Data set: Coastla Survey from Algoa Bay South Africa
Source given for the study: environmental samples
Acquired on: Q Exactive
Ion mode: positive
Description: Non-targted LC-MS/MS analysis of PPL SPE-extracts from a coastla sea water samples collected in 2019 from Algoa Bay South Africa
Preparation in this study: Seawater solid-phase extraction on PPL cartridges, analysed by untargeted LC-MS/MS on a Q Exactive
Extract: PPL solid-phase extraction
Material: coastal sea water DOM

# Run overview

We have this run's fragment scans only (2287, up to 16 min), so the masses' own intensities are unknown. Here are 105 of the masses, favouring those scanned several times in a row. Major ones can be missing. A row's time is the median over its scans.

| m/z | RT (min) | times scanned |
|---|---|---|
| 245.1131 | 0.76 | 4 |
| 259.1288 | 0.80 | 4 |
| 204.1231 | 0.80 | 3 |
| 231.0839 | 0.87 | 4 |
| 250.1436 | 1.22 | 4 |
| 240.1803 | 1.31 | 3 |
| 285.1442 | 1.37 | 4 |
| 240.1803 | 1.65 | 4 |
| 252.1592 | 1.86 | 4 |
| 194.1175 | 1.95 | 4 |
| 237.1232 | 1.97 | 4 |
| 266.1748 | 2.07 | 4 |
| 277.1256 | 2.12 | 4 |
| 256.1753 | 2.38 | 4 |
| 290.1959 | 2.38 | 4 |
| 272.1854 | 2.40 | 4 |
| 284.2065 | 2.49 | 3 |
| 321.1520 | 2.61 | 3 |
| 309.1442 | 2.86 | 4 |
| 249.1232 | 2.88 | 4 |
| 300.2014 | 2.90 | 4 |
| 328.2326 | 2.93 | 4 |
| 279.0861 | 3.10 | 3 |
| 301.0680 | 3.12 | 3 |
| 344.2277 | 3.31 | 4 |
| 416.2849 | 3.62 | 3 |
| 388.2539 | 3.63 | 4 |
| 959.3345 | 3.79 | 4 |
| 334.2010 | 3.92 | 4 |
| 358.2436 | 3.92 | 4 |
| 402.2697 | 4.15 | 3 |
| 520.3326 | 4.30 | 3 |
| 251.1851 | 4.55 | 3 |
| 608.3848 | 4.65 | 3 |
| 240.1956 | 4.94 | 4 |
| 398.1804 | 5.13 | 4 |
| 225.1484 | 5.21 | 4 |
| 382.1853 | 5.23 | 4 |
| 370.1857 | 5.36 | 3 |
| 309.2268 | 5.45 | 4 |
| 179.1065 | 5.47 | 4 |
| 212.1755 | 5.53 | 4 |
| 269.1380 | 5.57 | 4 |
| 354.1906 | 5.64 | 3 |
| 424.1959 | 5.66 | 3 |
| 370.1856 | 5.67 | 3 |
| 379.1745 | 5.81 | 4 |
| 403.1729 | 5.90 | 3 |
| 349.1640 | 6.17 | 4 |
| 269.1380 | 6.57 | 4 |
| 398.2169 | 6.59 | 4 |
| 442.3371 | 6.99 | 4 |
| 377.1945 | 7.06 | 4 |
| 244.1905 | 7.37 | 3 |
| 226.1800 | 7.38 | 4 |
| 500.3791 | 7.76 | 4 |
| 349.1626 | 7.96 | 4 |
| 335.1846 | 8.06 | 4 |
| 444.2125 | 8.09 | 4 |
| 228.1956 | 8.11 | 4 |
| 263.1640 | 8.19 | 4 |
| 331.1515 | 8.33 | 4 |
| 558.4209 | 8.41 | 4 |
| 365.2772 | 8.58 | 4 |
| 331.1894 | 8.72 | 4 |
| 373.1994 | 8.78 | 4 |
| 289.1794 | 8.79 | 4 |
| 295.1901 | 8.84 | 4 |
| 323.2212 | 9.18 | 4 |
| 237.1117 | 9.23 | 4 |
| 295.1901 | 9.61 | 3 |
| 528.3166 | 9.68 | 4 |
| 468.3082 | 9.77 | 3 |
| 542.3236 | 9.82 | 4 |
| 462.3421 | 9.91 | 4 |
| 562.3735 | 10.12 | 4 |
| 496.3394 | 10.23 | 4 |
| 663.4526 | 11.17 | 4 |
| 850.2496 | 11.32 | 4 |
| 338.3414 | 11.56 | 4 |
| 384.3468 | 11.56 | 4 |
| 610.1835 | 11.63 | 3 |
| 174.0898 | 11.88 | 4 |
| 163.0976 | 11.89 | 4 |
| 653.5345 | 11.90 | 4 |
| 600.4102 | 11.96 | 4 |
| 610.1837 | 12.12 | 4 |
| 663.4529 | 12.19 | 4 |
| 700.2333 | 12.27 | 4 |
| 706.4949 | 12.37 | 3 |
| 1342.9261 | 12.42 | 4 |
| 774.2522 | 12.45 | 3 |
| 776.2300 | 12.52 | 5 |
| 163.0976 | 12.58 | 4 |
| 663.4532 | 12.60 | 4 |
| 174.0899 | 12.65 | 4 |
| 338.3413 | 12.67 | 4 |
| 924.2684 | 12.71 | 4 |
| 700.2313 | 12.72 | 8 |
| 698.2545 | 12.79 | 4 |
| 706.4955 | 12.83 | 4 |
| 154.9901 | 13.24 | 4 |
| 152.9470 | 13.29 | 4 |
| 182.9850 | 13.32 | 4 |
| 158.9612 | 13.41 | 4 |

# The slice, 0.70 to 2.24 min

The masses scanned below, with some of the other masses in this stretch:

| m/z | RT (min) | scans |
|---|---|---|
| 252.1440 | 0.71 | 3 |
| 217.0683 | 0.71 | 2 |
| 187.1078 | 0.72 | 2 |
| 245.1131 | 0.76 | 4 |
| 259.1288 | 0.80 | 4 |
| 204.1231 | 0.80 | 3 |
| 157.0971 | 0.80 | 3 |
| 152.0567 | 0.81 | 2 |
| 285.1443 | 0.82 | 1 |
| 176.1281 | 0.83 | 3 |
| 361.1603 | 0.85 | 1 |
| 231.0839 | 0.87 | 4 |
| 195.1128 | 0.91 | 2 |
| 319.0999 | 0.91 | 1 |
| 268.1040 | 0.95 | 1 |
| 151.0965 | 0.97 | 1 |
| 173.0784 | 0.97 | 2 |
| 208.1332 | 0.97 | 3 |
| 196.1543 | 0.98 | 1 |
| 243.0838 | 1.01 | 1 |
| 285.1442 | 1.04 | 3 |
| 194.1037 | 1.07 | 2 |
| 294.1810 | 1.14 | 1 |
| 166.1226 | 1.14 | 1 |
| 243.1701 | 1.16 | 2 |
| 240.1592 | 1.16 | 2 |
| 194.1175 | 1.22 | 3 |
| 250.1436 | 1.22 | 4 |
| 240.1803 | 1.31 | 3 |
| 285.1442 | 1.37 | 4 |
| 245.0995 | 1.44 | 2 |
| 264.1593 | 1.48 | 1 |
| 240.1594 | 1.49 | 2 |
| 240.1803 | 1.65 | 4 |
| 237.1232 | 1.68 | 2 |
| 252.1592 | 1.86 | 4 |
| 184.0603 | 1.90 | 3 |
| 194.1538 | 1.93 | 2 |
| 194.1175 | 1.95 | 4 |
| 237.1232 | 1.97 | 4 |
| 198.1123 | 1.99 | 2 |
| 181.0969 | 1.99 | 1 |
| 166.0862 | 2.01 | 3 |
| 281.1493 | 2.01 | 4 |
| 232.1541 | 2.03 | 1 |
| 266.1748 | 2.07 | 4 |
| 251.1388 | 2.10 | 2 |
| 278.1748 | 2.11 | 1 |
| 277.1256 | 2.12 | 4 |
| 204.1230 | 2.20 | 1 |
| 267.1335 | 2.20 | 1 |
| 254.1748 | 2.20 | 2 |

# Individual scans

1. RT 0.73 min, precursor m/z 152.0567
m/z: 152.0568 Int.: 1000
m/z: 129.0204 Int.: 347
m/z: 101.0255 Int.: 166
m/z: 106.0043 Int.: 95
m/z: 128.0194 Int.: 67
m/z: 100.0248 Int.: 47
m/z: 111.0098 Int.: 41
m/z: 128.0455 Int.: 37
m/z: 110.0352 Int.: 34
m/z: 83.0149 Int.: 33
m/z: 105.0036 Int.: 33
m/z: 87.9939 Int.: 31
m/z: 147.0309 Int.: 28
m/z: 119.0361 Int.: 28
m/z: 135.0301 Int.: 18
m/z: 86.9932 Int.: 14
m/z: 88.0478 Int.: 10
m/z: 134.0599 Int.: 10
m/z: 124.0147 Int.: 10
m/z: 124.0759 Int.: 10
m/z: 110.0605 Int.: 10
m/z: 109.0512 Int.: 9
The ion is C5H6N5O+.

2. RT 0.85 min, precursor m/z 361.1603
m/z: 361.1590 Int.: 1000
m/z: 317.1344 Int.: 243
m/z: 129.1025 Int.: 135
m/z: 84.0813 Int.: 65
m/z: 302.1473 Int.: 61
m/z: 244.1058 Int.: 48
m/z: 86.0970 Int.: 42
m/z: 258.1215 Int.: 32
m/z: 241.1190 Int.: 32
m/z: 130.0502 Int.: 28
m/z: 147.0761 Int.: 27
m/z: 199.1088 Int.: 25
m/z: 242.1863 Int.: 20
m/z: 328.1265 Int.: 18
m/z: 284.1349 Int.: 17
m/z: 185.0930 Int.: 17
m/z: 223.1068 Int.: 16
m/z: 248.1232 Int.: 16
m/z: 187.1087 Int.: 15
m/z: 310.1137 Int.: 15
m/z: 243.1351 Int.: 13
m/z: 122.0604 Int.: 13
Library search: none. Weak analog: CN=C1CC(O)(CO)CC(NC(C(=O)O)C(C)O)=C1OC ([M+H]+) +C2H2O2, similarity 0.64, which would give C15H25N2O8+. Tentative formulas, best first: C15H25N2O8+, score 0.64. Under C15H25N2O8+: fragments: 317.1344 C13H21N2O7+, 284.1349 C10H22NO8+, 243.1351 C11H19N2O4+, 241.1190 C11H17N2O4+, 199.1088 C9H15N2O3+, 187.1087 C8H15N2O3+, 185.0930 C8H13N2O3+, 147.0761 C5H11N2O3+, 130.0502 C5H8NO3+, 129.1025 C6H13N2O+, 122.0604 C7H8NO+, 86.0970 C5H12N+, 84.0813 C5H10N+. Mass differences fit C6H10O5 to 199.1088.

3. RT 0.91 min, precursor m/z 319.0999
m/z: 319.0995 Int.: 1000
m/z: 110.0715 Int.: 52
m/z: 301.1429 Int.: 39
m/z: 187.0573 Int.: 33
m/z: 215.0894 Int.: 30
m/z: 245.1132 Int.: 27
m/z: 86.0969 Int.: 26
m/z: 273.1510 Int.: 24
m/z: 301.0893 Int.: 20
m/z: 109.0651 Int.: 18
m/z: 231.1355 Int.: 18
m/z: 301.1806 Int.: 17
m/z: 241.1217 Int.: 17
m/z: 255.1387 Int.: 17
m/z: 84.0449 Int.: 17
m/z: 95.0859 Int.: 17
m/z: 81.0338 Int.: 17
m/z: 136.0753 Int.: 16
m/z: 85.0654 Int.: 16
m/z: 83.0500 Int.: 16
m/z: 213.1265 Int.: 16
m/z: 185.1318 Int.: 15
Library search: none. Formula: undetermined. Mass differences fit H2O to 301.0893, C5H8O4 to 187.0573. Low-mass fragments fit 110.0715 C5H8N3+, 109.0651 C7H9O+, 95.0859 C7H11+, 86.0969 C5H12N+, 85.0654 C5H9O+, 84.0449 C4H6NO+, 81.0338 C5H5O+. Possible markers: 110.0715 (histidine immonium), 86.0969 (leucine or isoleucine immonium), 84.0449 (glutamate or glutamine fragment).

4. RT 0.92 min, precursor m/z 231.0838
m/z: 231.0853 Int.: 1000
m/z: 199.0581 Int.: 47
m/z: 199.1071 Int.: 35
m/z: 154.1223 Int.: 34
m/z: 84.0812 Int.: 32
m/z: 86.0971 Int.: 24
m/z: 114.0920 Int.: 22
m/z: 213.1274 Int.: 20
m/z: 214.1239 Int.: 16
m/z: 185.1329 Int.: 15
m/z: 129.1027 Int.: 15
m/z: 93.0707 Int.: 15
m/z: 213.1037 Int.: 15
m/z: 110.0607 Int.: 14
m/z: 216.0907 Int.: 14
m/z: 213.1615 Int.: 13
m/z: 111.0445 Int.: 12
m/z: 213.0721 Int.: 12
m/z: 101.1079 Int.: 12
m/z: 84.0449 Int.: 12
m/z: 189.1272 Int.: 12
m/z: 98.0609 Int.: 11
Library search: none. Formula: undetermined. Mass differences fit CH4O to 199.0581. Low-mass fragments fit 84.0812 C5H10N+, 84.0449 C4H6NO+. Possible markers: 84.0812 (lysine or pipecolate immonium), 84.0449 (glutamate or glutamine fragment).

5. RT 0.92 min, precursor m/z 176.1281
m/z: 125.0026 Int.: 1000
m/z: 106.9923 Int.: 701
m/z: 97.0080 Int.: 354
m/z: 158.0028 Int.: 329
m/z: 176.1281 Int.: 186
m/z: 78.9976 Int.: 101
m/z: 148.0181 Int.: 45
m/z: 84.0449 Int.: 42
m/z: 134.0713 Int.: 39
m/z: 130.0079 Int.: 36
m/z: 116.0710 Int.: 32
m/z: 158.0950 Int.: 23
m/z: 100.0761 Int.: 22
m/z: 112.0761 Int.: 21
The ion is C8H18NO3+. A better scan would help confirm this. Some main peaks are unassigned, so the spectrum may be mixed.

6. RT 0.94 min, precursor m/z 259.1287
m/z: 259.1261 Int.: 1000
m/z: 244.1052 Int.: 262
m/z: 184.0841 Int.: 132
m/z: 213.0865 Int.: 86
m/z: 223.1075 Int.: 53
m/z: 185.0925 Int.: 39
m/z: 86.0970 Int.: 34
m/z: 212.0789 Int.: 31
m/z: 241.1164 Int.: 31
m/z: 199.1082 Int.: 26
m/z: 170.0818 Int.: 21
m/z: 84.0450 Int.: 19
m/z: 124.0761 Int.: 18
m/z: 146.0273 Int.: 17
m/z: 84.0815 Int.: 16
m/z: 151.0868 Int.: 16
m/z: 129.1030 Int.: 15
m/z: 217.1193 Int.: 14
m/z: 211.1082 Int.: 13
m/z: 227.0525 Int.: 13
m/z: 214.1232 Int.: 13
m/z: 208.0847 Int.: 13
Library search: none. Formula: undetermined. Mass differences fit 2 H2O to 223.1075, C2H6O to 213.0865. Low-mass fragments fit 170.0818 C8H12NO3+, 151.0868 C8H11N2O+, 129.1030 C6H13N2O+, 124.0761 C7H10NO+, 86.0970 C5H12N+, 84.0815 C5H10N+, 84.0450 C4H6NO+.

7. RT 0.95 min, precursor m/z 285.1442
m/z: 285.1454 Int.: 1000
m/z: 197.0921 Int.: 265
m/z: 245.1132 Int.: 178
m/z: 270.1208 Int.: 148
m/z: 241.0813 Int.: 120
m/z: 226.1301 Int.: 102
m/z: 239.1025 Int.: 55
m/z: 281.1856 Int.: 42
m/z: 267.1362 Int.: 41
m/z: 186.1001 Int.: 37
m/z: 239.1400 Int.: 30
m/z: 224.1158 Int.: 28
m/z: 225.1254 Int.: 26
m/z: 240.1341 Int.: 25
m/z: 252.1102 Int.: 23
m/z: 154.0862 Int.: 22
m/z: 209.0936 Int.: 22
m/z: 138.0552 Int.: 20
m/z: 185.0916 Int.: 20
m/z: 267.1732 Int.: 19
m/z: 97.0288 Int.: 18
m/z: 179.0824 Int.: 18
Likely formula C13H20N2O5 ([M+H]+, ion C13H21N2O5+). Class: Carboxylic acids and derivatives.
Fragment ions: 97.0288 = C5H5O2+; 138.0552 = C7H8NO2+; 154.0862 = C8H12NO2+; 179.0824 = C9H11N2O2+; 185.0916 = C8H13N2O3+; 197.0921 = C9H13N2O3+; 224.1158 = C11H16N2O3+•; 239.1025 = C11H15N2O4+; 239.1400 = C12H19N2O3+; 245.1132 = C10H17N2O5+; 270.1208 = C12H18N2O5+•; 285.1454 = C13H21N2O5+ precursor
Structure candidates for C13H20N2O5 [M+H]+, most likely first: Palythene, CC=CNC1=C(OC)C(=NCC(=O)O)CC(O)(CO)C1, p=48%; none of these, p=52%

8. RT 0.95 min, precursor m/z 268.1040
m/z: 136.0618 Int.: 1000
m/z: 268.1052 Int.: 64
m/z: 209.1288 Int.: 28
Likely Adenosine, Nc1ncnc2c1ncn2C1OC(CO)C(O)C1O (C10H13N5O4, [M+H]+).
Fragment ions: 136.0618 = C5H6N5+ protonated adenine; 268.1052 = C10H14N5O4+ precursor
Structure candidates for C10H13N5O4 [M+H]+, most likely first: Adenosine, Nc1ncnc2c1ncn2C1OC(CO)C(O)C1O, p=81%; none of these, p=19%

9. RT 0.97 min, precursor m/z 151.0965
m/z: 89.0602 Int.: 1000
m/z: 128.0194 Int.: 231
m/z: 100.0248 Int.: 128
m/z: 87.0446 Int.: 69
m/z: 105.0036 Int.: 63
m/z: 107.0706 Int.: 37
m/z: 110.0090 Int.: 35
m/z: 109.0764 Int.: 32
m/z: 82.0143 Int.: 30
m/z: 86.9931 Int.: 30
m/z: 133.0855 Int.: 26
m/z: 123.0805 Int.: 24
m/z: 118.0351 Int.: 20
Likely Triethylene glycol, OCCOCCOCCO (C6H14O4, [M+H]+). Class: Organooxygen compounds.
Fragment ions: 87.0446 = C4H7O2+; 89.0602 = C4H9O2+ (piece *CCOCCO)
Structure candidates for C6H14O4 [M+H]+, most likely first: Triethylene glycol, OCCOCCOCCO, p=80%; none of these, p=20%

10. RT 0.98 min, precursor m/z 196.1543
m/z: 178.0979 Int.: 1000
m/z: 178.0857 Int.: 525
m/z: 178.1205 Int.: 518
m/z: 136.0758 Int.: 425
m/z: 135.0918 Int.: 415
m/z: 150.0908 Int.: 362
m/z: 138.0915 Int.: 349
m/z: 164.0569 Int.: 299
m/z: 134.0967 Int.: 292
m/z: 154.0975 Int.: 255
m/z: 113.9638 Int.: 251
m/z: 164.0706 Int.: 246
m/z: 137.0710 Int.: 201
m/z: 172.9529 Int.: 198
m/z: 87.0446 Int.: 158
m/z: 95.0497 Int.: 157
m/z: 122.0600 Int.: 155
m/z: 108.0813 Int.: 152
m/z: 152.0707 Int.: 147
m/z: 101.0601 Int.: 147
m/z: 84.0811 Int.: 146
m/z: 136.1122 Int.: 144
Ion formula probably C8H22NO4+. This spectrum alone may not be enough to confirm it.

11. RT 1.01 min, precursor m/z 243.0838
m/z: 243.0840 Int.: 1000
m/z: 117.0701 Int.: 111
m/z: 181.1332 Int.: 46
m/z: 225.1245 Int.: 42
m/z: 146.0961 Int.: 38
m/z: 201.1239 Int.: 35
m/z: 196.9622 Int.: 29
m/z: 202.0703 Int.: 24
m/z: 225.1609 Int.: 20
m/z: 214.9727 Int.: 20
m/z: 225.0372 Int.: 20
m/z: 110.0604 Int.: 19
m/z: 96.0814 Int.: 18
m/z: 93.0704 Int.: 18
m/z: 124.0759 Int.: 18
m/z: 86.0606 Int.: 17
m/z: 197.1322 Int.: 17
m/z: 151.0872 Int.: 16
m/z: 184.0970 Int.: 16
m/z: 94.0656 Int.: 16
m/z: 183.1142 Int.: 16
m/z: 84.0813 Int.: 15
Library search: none. Formula: undetermined. Low-mass fragments fit 124.0759 C7H10NO+, 117.0701 C9H9+, 110.0604 C6H8NO+, 94.0656 C6H8N+, 93.0704 C7H9+.

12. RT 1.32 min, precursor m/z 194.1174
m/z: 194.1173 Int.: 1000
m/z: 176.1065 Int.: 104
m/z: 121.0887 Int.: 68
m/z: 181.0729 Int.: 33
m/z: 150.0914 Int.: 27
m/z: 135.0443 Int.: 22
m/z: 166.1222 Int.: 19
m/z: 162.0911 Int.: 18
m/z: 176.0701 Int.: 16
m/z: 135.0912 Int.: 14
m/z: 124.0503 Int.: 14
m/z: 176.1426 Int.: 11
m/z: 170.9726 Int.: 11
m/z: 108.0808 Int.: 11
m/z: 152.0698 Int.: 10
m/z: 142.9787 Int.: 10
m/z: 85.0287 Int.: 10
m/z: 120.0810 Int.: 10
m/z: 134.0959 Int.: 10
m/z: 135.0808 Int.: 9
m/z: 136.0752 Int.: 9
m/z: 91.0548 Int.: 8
The ion is C11H16NO2+.
Fragment ions: 85.0287 = C4H5O2+; 91.0548 = C7H7+; 108.0808 = C7H10N+; 120.0810 = C8H10N+; 121.0887 = C8H11N+•; 134.0959 = C9H12N+; 135.0443 = C8H7O2+; 135.0808 = C9H11O+; 136.0752 = C8H10NO+; 150.0914 = C9H12NO+; 162.0911 = C10H12NO+; 166.1222 = C10H16NO+; 176.1065 = C11H14NO+; 194.1173 = C11H16NO2+ precursor

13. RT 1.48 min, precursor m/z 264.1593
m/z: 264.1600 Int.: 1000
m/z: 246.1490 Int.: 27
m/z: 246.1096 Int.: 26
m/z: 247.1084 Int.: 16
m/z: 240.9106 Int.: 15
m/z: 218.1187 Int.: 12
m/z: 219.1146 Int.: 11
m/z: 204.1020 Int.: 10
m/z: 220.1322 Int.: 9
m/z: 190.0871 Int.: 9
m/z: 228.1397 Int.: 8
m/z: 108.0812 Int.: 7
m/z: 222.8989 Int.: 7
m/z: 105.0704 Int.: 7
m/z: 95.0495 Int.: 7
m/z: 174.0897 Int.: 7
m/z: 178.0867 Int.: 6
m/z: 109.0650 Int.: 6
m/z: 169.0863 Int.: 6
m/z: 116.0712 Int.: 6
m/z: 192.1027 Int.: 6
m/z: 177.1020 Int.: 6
The ion is C15H22NO3+.
Fragment ions: 95.0495 = C6H7O+; 105.0704 = C8H9+; 108.0812 = C7H10N+; 109.0650 = C7H9O+; 116.0712 = C5H10NO2+; 169.0863 = C9H13O3+; 178.0867 = C10H12NO2+; 190.0871 = C11H12NO2+; 192.1027 = C11H14NO2+; 204.1020 = C12H14NO2+; 218.1187 = C13H16NO2+; 228.1397 = C15H18NO+; 246.1490 = C15H20NO2+; 264.1600 = C15H22NO3+ precursor

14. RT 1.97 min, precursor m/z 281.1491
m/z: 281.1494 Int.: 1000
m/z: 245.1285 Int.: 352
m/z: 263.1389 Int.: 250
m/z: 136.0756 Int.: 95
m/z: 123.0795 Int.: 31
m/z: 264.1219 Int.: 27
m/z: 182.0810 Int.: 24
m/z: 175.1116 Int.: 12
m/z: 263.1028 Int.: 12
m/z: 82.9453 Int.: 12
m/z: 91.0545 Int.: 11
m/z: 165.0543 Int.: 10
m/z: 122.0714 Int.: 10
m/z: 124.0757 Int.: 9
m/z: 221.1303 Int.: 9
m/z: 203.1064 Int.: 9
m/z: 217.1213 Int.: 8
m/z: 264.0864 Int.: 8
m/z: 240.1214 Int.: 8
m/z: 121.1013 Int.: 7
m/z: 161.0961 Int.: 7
The ion is C14H21N2O4+.
Fragment ions: 136.0756 = C8H10NO+; 182.0810 = C9H12NO3+; 245.1285 = C14H17N2O2+; 263.1389 = C14H19N2O3+; 281.1494 = C14H21N2O4+ precursor

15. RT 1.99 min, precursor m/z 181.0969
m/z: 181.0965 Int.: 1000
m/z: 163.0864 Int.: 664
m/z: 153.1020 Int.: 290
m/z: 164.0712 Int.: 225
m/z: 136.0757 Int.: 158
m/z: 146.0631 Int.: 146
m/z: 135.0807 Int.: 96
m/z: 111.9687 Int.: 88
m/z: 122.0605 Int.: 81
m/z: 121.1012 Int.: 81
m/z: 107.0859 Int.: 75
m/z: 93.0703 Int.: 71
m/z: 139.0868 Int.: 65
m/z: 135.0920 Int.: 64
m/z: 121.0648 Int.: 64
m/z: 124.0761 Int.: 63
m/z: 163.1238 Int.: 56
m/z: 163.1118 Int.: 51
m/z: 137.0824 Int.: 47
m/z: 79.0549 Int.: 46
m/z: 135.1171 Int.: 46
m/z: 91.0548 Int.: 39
The ion is C9H13N2O2+.
Fragment ions: 79.0549 = C6H7+; 91.0548 = C7H7+; 93.0703 = C7H9+; 107.0859 = C8H11+; 121.0648 = C8H9O+; 122.0605 = C7H8NO+; 124.0761 = C7H10NO+; 135.0920 = C8H11N2+; 136.0757 = C8H10NO+; 139.0868 = C7H11N2O+; 153.1020 = C8H13N2O+; 163.0864 = C9H11N2O+; 164.0712 = C9H10NO2+; 181.0965 = C9H13N2O2+ precursor

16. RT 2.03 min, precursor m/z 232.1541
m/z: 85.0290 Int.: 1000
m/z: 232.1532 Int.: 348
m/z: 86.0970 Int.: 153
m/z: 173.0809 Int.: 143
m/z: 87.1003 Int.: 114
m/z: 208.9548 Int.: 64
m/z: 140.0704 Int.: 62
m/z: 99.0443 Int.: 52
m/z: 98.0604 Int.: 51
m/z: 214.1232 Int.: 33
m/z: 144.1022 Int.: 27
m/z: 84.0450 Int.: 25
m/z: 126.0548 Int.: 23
CAR 4:0, C11H21NO4, [M+H]+; acylcarnitine by its class-specific fragments.
Fragment ions: 85.0290 = C4H5O2+; 86.0970 = C5H12N+; 98.0604 = C5H8NO+; 99.0443 = C5H7O2+; 173.0809 = C8H13O4+; 232.1532 = C11H22NO4+ precursor

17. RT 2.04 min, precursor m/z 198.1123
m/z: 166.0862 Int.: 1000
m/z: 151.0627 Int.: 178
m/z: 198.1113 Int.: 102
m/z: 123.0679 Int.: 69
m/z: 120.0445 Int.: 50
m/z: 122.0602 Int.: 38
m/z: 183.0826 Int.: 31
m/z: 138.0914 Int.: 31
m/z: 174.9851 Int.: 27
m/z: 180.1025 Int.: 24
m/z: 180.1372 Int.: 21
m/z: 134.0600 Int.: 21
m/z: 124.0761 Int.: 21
The ion is C10H16NO3+.
Fragment ions: 120.0445 = C7H6NO+; 151.0627 = C8H9NO2+•; 166.0862 = C9H12NO2+; 198.1113 = C10H16NO3+ precursor

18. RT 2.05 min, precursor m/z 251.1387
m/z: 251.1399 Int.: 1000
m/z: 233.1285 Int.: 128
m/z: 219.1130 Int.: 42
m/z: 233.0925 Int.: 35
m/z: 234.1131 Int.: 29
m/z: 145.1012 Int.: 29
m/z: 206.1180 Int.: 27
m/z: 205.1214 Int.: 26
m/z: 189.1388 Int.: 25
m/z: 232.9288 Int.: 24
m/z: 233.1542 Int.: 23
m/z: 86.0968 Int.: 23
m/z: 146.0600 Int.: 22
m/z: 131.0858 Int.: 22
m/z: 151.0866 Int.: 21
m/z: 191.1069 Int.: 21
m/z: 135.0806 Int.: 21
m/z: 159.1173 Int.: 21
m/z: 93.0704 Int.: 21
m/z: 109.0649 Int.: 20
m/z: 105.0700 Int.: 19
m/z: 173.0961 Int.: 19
The ion is C13H19N2O3+.
Fragment ions: 86.0968 = C5H12N+; 93.0704 = C7H9+; 105.0700 = C8H9+; 109.0649 = C7H9O+; 131.0858 = C10H11+; 135.0806 = C9H11O+; 145.1012 = C11H13+; 146.0600 = C9H8NO+; 151.0866 = C8H11N2O+; 159.1173 = C12H15+; 173.0961 = C12H13O+; 189.1388 = C12H17N2+; 191.1069 = C12H15O2+; 206.1180 = C12H16NO2+; 219.1130 = C12H15N2O2+; 233.1285 = C13H17N2O2+; 234.1131 = C13H16NO3+; 251.1399 = C13H19N2O3+ precursor

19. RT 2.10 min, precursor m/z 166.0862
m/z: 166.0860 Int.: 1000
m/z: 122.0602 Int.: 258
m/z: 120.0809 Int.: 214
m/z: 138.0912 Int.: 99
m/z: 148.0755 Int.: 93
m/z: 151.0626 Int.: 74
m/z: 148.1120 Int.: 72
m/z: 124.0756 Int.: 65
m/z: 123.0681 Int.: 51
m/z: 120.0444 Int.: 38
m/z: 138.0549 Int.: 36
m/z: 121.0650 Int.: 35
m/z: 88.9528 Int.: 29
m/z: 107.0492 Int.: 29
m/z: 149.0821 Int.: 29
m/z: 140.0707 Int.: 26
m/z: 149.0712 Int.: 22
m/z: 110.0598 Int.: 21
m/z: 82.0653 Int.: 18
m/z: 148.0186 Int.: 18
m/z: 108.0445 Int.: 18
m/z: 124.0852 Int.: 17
The ion is C9H12NO2+.
Fragment ions: 82.0653 = C5H8N+; 107.0492 = C7H7O+; 108.0445 = C6H6NO+; 110.0598 = C6H8NO+; 120.0444 = C7H6NO+; 120.0809 = C8H10N+; 121.0650 = C8H9O+; 122.0602 = C7H8NO+; 123.0681 = C7H9NO+•; 124.0756 = C7H10NO+; 138.0549 = C7H8NO2+; 138.0912 = C8H12NO+; 140.0707 = C7H10NO2+; 148.0755 = C9H10NO+; 151.0626 = C8H9NO2+•; 166.0860 = C9H12NO2+ precursor

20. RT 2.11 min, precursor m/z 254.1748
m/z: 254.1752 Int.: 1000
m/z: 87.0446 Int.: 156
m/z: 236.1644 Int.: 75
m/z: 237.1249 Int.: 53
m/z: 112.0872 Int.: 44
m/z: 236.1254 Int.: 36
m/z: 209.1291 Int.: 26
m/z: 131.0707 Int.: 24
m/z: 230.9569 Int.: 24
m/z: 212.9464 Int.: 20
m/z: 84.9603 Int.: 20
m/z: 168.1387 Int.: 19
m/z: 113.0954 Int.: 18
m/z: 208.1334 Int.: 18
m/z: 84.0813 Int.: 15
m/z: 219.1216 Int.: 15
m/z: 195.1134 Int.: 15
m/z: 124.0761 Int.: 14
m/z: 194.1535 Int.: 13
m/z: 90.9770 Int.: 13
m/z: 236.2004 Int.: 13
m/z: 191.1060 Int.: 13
The ion is C14H24NO3+.
Fragment ions: 84.0813 = C5H10N+; 87.0446 = C4H7O2+; 113.0954 = C7H13O+; 124.0761 = C7H10NO+; 131.0707 = C6H11O3+; 168.1387 = C10H18NO+; 194.1535 = C12H20NO+; 208.1334 = C12H18NO2+; 236.1644 = C14H22NO2+; 254.1752 = C14H24NO3+ precursor

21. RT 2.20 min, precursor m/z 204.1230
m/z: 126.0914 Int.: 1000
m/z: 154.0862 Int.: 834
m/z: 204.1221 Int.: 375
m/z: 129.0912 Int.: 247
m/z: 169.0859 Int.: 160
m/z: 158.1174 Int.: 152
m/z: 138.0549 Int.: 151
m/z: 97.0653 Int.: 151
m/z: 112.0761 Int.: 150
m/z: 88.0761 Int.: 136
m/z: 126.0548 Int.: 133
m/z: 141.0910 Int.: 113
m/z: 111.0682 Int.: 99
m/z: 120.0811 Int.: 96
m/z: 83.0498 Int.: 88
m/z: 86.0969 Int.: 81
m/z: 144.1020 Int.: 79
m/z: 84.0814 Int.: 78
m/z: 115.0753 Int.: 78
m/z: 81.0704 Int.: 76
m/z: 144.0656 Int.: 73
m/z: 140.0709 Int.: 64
The ion is C9H18NO4+.
Fragment ions: 81.0704 = C6H9+; 83.0498 = C5H7O+; 97.0653 = C6H9O+; 115.0753 = C6H11O2+; 129.0912 = C7H13O2+; 141.0910 = C8H13O2+; 154.0862 = C8H12NO2+; 158.1174 = C8H16NO2+; 169.0859 = C9H13O3+; 204.1221 = C9H18NO4+ precursor

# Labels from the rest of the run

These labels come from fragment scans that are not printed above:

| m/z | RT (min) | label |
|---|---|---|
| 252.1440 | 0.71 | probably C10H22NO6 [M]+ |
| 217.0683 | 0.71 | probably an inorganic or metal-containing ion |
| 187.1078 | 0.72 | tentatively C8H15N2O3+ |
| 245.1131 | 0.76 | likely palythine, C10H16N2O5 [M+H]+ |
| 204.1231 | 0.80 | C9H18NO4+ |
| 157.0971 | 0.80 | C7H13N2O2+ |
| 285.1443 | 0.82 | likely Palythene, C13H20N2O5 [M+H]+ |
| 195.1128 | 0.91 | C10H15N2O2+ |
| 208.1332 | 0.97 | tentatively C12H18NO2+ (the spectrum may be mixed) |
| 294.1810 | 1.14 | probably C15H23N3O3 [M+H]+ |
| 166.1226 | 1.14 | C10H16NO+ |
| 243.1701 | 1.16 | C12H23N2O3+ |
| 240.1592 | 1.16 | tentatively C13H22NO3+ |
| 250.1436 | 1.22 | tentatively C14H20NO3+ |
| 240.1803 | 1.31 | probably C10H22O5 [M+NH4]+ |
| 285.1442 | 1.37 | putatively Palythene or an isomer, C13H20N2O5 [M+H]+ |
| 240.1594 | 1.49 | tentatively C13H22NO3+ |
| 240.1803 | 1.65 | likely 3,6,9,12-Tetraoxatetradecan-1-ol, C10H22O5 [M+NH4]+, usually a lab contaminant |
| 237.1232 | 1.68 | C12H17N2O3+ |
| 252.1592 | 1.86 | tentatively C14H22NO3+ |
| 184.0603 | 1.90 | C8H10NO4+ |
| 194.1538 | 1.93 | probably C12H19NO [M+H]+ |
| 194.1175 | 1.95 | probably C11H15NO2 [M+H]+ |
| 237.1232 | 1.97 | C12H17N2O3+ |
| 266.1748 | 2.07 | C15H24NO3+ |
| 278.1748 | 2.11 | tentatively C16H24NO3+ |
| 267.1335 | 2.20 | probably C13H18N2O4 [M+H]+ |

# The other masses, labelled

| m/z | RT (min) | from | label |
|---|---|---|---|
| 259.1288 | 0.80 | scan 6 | unknown |
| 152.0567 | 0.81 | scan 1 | probably C5H6N5O+ |
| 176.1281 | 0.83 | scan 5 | probably C8H18NO3+ (the spectrum may be mixed) |
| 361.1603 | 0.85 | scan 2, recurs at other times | unknown (perhaps background, or a peak's tail) |
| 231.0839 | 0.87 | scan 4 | unknown |
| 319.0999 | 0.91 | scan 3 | unknown |
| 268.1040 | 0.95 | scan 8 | likely Adenosine, C10H13N5O4 [M+H]+ |
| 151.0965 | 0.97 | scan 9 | likely Triethylene glycol, C6H14O4 [M+H]+, usually a lab contaminant |
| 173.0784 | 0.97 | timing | probably [M+Na]+ of the molecule that gives 151.0965 (likely Triethylene glycol), usually a lab contaminant |
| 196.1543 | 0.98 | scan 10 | tentatively C8H22NO4+ |
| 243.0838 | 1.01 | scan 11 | unknown |
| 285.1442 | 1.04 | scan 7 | probably C13H20N2O5 [M+H]+ |
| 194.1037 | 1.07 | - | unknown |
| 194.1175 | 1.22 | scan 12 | C11H16NO2+ |
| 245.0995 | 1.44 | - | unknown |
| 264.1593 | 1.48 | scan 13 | C15H22NO3+ |
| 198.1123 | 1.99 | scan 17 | C10H16NO3+ |
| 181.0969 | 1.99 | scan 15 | C9H13N2O2+ |
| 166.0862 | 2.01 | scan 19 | C9H12NO2+ |
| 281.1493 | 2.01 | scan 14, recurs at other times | C14H21N2O4+ (perhaps background, or a peak's tail) |
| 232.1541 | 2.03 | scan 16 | CAR 4:0, C11H21NO4 [M+H]+ |
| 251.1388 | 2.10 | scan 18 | C13H19N2O3+ |
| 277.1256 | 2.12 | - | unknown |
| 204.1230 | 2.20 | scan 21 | C9H18NO4+ |
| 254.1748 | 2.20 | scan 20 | C14H24NO3+ |

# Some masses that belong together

- At 0.97 min, 2 masses probably come from one molecule, likely Triethylene glycol (C6H14O4), usually a lab contaminant: 151.0965 [M+H]+ and 173.0784 [M+Na]+.